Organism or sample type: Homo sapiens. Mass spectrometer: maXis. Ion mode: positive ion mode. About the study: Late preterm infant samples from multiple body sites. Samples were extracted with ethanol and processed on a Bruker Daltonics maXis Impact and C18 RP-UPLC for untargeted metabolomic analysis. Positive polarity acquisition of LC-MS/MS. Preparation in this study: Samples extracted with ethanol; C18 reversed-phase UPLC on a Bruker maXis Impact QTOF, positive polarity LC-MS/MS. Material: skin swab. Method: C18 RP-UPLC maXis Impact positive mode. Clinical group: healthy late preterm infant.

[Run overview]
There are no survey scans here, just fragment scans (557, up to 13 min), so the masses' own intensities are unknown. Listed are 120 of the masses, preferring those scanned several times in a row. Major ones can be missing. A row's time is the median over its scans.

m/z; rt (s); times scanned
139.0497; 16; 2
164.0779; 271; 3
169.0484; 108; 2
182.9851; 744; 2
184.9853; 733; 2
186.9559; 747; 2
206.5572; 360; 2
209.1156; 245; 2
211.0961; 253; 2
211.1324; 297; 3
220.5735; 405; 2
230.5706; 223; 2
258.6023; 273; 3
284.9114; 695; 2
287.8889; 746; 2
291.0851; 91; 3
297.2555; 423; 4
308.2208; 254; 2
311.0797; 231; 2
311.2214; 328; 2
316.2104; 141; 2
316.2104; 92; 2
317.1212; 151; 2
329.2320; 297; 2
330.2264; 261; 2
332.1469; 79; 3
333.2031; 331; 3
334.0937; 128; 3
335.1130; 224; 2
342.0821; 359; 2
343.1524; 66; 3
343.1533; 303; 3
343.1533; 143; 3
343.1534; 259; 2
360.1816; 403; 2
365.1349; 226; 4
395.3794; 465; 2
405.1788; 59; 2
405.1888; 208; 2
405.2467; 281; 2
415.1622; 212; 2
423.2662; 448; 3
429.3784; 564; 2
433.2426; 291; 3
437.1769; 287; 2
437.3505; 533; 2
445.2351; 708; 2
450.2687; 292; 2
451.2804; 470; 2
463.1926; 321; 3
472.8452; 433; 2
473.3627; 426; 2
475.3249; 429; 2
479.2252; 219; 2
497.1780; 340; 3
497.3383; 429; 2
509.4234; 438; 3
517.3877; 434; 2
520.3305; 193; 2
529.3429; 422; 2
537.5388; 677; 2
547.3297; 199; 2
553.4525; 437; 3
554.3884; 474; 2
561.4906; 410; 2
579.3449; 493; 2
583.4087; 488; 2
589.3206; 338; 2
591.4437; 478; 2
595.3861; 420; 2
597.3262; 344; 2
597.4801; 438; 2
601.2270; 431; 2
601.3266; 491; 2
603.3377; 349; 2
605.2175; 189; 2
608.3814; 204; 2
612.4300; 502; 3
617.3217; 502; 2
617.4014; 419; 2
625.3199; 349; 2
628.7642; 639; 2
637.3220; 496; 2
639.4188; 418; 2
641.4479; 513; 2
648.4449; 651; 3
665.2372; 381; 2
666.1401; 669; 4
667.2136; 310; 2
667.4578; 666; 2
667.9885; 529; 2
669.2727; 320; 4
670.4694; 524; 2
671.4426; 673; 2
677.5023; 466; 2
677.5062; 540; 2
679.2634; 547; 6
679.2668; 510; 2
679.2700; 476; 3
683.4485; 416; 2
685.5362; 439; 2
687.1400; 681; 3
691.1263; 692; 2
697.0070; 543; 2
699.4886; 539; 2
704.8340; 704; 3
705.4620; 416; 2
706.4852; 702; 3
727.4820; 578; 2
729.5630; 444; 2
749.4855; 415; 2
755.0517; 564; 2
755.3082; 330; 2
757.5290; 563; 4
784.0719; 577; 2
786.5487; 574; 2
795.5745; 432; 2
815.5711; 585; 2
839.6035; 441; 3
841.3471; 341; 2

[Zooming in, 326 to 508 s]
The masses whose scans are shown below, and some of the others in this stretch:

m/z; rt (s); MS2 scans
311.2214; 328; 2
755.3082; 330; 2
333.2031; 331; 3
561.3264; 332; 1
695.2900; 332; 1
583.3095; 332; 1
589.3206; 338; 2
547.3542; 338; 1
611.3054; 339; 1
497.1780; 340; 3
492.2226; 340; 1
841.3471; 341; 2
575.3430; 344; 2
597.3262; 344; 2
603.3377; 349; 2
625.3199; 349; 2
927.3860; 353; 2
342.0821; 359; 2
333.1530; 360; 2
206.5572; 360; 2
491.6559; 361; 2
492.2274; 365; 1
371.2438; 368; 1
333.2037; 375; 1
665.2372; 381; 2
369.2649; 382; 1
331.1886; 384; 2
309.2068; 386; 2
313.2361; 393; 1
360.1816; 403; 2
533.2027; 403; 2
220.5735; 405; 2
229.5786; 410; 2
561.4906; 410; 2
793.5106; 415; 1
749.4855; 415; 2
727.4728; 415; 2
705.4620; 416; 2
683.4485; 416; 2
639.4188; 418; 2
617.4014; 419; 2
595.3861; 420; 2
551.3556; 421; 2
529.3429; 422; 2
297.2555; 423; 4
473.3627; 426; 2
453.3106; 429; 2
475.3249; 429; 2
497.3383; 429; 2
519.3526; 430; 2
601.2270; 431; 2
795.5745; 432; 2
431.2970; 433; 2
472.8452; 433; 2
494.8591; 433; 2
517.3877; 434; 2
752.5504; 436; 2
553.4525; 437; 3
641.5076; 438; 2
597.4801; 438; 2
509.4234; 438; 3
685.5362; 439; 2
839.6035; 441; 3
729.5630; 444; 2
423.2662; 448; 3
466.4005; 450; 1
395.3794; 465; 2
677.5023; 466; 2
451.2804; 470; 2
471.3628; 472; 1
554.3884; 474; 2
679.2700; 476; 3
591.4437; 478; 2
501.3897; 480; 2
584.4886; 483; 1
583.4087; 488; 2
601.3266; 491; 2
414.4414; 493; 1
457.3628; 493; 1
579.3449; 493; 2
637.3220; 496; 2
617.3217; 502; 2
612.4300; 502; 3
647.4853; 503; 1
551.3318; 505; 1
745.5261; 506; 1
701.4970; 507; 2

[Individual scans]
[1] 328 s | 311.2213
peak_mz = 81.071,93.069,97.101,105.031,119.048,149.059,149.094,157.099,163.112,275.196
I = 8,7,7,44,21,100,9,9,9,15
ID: Composition C18H31O4+; not identified further. A better scan would help confirm this. Estimated probability 0.96.
Assigned peaks:
81.071 C6H9+
93.069 C7H9+
97.101 C7H13+
119.048 C8H7O+
149.059 C9H9O2+
149.094 C10H13O+
163.112 C11H15O+

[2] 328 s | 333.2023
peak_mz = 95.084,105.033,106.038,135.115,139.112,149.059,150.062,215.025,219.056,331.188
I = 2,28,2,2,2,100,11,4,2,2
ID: Best ion formula, uncertain: C20H29O4+. A better scan would help confirm this. Estimated probability 0.66.
Assigned peaks:
105.033 C7H5O+
149.059 C9H9O2+

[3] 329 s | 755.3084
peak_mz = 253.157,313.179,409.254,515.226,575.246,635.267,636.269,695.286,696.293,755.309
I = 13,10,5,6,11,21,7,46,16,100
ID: Best ion formula, uncertain: C34H52NaO17+. Estimated probability 0.67.
Assigned peaks:
575.246 C28H40NaO11+
695.286 C32H48NaO15+ (C2H4O2 lost)
755.309 C34H52NaO17+ (precursor)

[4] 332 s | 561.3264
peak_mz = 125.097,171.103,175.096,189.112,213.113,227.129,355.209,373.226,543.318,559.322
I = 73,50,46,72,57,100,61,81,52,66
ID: Best ion formula, uncertain: C28H49O11+.
Assigned peaks:
125.097 C8H13O+
171.103 C9H15O3+
175.096 C8H15O4+
189.112 C9H17O4+
213.113 C11H17O4+
227.129 C12H19O4+
355.209 C19H31O6+
373.226 C19H33O7+
543.318 C28H47O10+ (H2O lost)

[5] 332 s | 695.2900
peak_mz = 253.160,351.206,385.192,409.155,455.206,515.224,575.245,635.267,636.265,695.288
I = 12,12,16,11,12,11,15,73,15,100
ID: C32H48NaO15+; most likely C32H48O15 as [M+Na]+. No structure assigned. A better scan would help confirm this. Estimated probability 0.74.
Assigned peaks:
253.160 C18H21O+
409.155 C13H29O14+
515.224 C26H36NaO9+
635.267 C30H44NaO13+ (C2H4O2 lost)
695.288 C32H48NaO15+ (precursor)

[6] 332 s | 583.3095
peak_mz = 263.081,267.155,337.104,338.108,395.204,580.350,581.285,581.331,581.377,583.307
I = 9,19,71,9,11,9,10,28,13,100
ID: Best ion formula, uncertain: C28H48NaO11+. A better scan would help confirm this.

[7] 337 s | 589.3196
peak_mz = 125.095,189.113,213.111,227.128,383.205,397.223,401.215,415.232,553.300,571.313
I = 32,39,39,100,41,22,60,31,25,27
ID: Best ion formula, uncertain: C29H49O12+.
Assigned peaks:
125.095 C8H13O+
189.113 C9H17O4+
213.111 C11H17O4+
227.128 C12H19O4+
383.205 C20H31O7+
397.223 C21H33O7+
401.215 C20H33O8+
415.232 C21H35O8+
553.300 C29H45O10+ (2 H2O lost)
571.313 C29H47O11+ (H2O lost)

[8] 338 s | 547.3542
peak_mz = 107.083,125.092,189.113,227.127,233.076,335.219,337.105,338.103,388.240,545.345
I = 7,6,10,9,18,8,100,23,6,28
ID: Best ion formula, uncertain: C28H51O10+. A better scan would help confirm this. Some main peaks are unassigned, so the spectrum may be mixed.

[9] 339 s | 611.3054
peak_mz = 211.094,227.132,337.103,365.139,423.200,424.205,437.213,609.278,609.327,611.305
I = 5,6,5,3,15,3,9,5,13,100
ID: Best ion formula, uncertain: C29H48NaO12+.
Assigned peaks:
211.094 C9H16NaO4+
365.139 C13H26NaO10+
611.305 C29H48NaO12+ (precursor)

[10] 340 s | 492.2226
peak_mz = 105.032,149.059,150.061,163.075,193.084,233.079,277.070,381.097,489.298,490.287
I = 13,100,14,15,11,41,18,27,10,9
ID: C25H34NO9+; most likely C25H30O9 as [M+NH4]+. No structure assigned. Estimated probability 0.86. Class: Benzene and substituted derivatives. Another ion of the same compound would help confirm this.
Assigned peaks:
105.032 C7H5O+
149.059 C9H9O2+
163.075 C10H11O2+
233.079 C13H13O4+
277.070 C14H13O6+

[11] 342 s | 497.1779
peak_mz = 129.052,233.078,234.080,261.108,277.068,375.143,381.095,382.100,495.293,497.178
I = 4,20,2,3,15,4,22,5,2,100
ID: Elutes with scan 10, and the two masses fit one molecule, C25H30O9, as [M+NH4]+ there and [M+Na]+ here. So this ion is probably C25H30NaO9+.
Assigned peaks:
129.052 C4H10NaO3+
233.078 C11H14NaO4+
261.108 C13H18NaO4+
277.068 C12H14NaO6+
381.095 C19H18NaO7+
497.178 C25H30NaO9+ (precursor)

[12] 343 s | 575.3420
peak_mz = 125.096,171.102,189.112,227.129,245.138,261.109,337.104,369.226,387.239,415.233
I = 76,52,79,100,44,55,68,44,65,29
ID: Best ion formula, uncertain: C29H51O11+.
Assigned peaks:
125.096 C8H13O+
171.102 C9H15O3+
189.112 C9H17O4+
227.129 C12H19O4+
245.138 C12H21O5+
369.226 C20H33O6+
387.239 C20H35O7+
415.233 C21H35O8+

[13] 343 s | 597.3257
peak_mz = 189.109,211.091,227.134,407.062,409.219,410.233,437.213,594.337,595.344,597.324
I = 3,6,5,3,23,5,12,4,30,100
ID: Composition C29H50NaO11+; not identified further.

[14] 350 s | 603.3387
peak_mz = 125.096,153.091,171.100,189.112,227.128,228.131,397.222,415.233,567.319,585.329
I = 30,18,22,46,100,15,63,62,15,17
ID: Best ion formula, uncertain: C30H51O12+.
Assigned peaks:
125.096 C8H13O+
153.091 C9H13O2+
171.100 C9H15O3+
189.112 C9H17O4+
227.128 C12H19O4+
397.222 C21H33O7+
415.233 C21H35O8+
567.319 C30H47O10+ (2 H2O lost)
585.329 C30H49O11+ (H2O lost)

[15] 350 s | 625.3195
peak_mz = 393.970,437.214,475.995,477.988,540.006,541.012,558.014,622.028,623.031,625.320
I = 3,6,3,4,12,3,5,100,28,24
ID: Best ion formula, uncertain: C30H50NaO12+. A better scan would help confirm this. Some main peaks are unassigned, so the spectrum may be mixed.

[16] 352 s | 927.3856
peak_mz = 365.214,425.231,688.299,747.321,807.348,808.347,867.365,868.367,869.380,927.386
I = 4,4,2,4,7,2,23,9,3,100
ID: Precursor loses C2H4O2 to 867.365, C6H12O6 to 747.321.

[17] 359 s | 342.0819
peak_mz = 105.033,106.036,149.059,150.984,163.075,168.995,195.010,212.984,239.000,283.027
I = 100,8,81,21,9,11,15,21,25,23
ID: Reads as calcium adduct ion (CaC17H19N2OCl+). Estimated probability 0.55.

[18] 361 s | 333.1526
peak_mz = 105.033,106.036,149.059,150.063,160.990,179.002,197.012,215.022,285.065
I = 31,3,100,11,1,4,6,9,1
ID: [M+NH4]+ of C18H18O5; best candidate, uncertain: Diethylene glycol dibenzoate, O=C(OCCOCCOC(=O)c1ccccc1)c1ccccc1. The selected precursor is its M+1 isotope peak. Estimated probability 0.61.

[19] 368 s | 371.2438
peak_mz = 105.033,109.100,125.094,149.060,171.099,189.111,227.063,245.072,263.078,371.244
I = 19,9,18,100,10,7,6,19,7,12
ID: Best ion formula, uncertain: C20H35O6+. Another ion of the same compound would help confirm this. Estimated probability 0.50.
Assigned peaks:
105.033 C7H5O+
109.100 C8H13+
149.060 C9H9O2+
189.111 C9H17O4+
371.244 C20H35O6+ (precursor)

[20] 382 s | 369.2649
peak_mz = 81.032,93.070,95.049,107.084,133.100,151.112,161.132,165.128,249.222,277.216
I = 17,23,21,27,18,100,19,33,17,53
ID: Likely the lipid MG 18:3;O (C21H36O5, [M+H]+). Estimated probability 0.71.
Assigned peaks:
81.032 C5H5O+
93.070 C7H9+
95.049 C6H7O+
133.100 C10H13+
151.112 C10H15O+
161.132 C12H17+
165.128 C11H17O+
249.222 C17H29O+
277.216 C18H29O2+ (C3H8O3 lost)

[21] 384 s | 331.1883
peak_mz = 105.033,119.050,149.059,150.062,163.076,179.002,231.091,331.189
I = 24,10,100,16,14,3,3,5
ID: [M+Na]+ of C18H28O4; best candidate, uncertain: 2-(2-heptoxyethoxy)ethyl benzoate, CCCCCCCOCCOCCOC(=O)c1ccccc1. Estimated probability 0.58.
Assigned peaks:
119.050 C8H7O+
163.076 C10H11O2+
331.189 C18H28NaO4+ (precursor)
Candidates for C18H28O4 [M+Na]+, with the chance of each:
2-(2-heptoxyethoxy)ethyl benzoate, CCCCCCCOCCOCCOC(=O)c1ccccc1, p=58%
something else, p=42%

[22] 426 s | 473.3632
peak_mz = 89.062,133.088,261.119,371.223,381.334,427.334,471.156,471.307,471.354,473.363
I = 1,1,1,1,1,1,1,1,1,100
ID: Best ion formula, uncertain: C30H49O4+. A better scan would help confirm this.

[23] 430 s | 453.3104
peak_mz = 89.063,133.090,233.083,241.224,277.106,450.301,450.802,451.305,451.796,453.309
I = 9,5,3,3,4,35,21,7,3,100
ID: Best ion formula, uncertain: C22H45O9+. The call may need more than this one scan.

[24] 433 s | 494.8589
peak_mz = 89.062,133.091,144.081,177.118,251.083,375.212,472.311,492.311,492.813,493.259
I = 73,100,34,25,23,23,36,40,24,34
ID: Small ions: 89.062 C4H9O2+. Commonly read as 89.062 (polyethylene glycol unit), though other structures fit.

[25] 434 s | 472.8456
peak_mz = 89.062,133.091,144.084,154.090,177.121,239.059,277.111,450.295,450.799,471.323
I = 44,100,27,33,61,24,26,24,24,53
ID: No annotation.

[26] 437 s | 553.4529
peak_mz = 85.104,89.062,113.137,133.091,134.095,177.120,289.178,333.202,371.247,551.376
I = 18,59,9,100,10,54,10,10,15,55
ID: Small ions: 89.062 C4H9O2+. Commonly read as 89.062 (polyethylene glycol unit), though other structures fit.

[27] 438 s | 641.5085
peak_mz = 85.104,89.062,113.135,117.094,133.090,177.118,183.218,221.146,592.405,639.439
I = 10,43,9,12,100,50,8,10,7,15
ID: No confident match or formula.

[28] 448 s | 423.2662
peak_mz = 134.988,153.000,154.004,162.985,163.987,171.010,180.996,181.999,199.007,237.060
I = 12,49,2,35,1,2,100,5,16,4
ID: Formula candidates: C23H39N2O3S+ 0.10.

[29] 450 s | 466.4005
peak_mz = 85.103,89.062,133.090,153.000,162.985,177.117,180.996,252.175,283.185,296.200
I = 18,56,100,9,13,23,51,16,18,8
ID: Small ions: 85.103 C6H13+.

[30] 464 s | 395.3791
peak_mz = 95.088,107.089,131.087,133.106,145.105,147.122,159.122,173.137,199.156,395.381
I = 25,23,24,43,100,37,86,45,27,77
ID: Small ions: 95.088 C7H11+.

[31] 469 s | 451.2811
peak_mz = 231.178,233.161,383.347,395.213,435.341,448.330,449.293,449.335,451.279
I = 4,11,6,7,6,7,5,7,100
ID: Best ion formula, uncertain: C27H40NaO4+. Another ion of the same compound would help confirm this.

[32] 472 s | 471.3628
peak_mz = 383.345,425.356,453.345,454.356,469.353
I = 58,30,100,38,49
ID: Best ion formula, uncertain: C29H47N2O3+. A better scan would help confirm this. Estimated probability 0.75.
Assigned peaks:
383.345 C26H43N2+ (C3H4O3 lost)
425.356 C28H45N2O+ (CH2O2 lost)
453.345 C29H45N2O2+ (H2O lost)

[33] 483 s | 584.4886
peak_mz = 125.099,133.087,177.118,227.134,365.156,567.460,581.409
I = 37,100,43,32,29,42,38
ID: Best ion formula, uncertain: C34H66NO6+.

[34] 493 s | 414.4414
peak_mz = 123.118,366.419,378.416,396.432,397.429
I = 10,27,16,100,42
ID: Precursor loses H2O to 396.432. Small ions: 123.118 C9H15+.

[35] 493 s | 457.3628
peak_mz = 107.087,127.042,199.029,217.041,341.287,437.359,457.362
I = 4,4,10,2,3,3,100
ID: Precursor loses HF to 437.359. Small ions: 107.087 C8H11+.

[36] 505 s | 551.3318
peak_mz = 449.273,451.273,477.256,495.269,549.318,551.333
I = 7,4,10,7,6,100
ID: C33H44FN2O4+; most likely C33H43FN2O4 as [M+H]+. No structure assigned. A better scan would help confirm this. Estimated probability 0.71.
Assigned peaks:
477.256 C29H34FN2O3+ (C4H10O lost)
495.269 C29H36FN2O4+ (C4H8 lost)
551.333 C33H44FN2O4+ (precursor)
Candidates for C33H43FN2O4 [M+H]+, with the chance of each:
Cc1nc2c(cc(C3CCC(C)(C)CC3)n2C)c(-c2cc(F)c3c(c2C)CCCO3)c1C(OC(C)(C)C)C(=O)O, p=27%
something else, p=73%

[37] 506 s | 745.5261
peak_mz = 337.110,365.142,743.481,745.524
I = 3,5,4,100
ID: Best ion formula, uncertain: C38H79KN2O7P+. Another ion of the same compound would help confirm this.

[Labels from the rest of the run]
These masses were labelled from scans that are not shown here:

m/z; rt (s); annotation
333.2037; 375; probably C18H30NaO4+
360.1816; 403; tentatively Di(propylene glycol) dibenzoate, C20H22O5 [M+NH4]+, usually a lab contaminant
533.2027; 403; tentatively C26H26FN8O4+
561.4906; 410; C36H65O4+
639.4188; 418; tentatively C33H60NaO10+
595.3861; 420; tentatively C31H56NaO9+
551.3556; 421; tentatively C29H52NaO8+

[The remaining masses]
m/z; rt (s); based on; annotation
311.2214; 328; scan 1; probably C18H31O4+
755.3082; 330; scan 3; tentatively C34H52NaO17+
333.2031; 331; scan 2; tentatively C20H29O4+
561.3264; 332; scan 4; tentatively C28H49O11+
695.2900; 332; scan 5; probably C32H48O15 [M+Na]+
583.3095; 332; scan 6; tentatively C28H48NaO11+
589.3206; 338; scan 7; tentatively C29H49O12+
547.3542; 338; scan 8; tentatively C28H51O10+ (the spectrum may be mixed)
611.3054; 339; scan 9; tentatively C29H48NaO12+
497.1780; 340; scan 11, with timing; probably [M+Na]+ of the molecule that gives 492.2226 (C25H30O9)
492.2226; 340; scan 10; probably C25H30O9 [M+NH4]+
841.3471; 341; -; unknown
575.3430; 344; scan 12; tentatively C29H51O11+
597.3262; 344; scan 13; probably C29H50NaO11+
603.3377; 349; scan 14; tentatively C30H51O12+
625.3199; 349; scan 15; tentatively C30H50NaO12+ (the spectrum may be mixed)
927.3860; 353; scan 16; unknown
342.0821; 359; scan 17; probably a calcium adduct ion
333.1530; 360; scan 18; perhaps an isotope peak of C18H22NO5+
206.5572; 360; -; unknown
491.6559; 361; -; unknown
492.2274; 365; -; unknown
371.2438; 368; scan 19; tentatively C20H35O6+
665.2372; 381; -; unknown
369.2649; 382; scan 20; likely MG 18:3;O, C21H36O5 [M+H]+
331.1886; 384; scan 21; tentatively 2-(2-heptoxyethoxy)ethyl benzoate, C18H28O4 [M+Na]+, usually a lab contaminant
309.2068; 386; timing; probably [M+H]+ of the molecule that gives 331.1886 (tentatively 2-(2-heptoxyethoxy)ethyl benzoate), usually a lab contaminant
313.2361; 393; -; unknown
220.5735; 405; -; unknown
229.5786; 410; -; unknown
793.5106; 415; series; likely an ethoxylated polymer, in a series 44.026 Da apart in neutral mass
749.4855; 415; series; likely an ethoxylated polymer, in a series 44.026 Da apart in neutral mass
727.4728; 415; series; likely an ethoxylated polymer, in a series 44.026 Da apart in neutral mass
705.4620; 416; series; likely an ethoxylated polymer, in a series 44.026 Da apart in neutral mass
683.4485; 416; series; likely an ethoxylated polymer, in a series 44.026 Da apart in neutral mass
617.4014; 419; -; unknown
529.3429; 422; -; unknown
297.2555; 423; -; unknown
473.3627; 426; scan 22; tentatively C30H49O4+
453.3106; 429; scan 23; tentatively C22H45O9+, in a PEG-type series, so probably a contaminant
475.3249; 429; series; likely an ethoxylated polymer, in a series 44.026 Da apart in neutral mass
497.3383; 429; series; likely an ethoxylated polymer, in a series 44.026 Da apart in neutral mass
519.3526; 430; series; likely an ethoxylated polymer, in a series 44.026 Da apart in neutral mass
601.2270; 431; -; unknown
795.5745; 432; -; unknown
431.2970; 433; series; likely an ethoxylated polymer, in a series 44.026 Da apart in neutral mass
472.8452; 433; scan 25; unknown
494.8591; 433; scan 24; unknown
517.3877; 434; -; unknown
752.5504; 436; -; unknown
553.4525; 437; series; likely an ethoxylated polymer, in a series 44.026 Da apart in neutral mass
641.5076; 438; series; likely an ethoxylated polymer, in a series 44.026 Da apart in neutral mass
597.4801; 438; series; likely an ethoxylated polymer, in a series 44.026 Da apart in neutral mass
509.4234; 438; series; likely an ethoxylated polymer, in a series 44.026 Da apart in neutral mass
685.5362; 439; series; likely an ethoxylated polymer, in a series 44.026 Da apart in neutral mass
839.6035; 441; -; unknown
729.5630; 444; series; likely an ethoxylated polymer, in a series 44.026 Da apart in neutral mass
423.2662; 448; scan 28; unknown
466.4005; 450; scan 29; unknown
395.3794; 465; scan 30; unknown
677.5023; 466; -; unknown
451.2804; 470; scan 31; tentatively C27H40NaO4+
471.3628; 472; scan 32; tentatively C29H47N2O3+
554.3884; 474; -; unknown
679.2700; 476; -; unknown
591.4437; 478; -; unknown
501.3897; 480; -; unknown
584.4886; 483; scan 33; tentatively C34H66NO6+
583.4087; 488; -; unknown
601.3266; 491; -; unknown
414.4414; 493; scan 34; unknown
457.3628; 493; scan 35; unknown
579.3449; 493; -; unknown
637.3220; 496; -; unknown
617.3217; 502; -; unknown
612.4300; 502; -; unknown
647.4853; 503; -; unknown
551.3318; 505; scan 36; probably C33H43FN2O4 [M+H]+
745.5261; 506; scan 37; tentatively C38H79KN2O7P+
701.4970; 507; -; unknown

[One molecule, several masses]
- At 340 s, 2 masses probably come from one molecule, C25H30O9: 492.2226 [M+NH4]+ and 497.1780 [M+Na]+.
- At 384 s, 2 masses probably come from one molecule, tentatively 2-(2-heptoxyethoxy)ethyl benzoate (C18H28O4), usually a lab contaminant: 331.1886 [M+Na]+ and 309.2068 [M+H]+.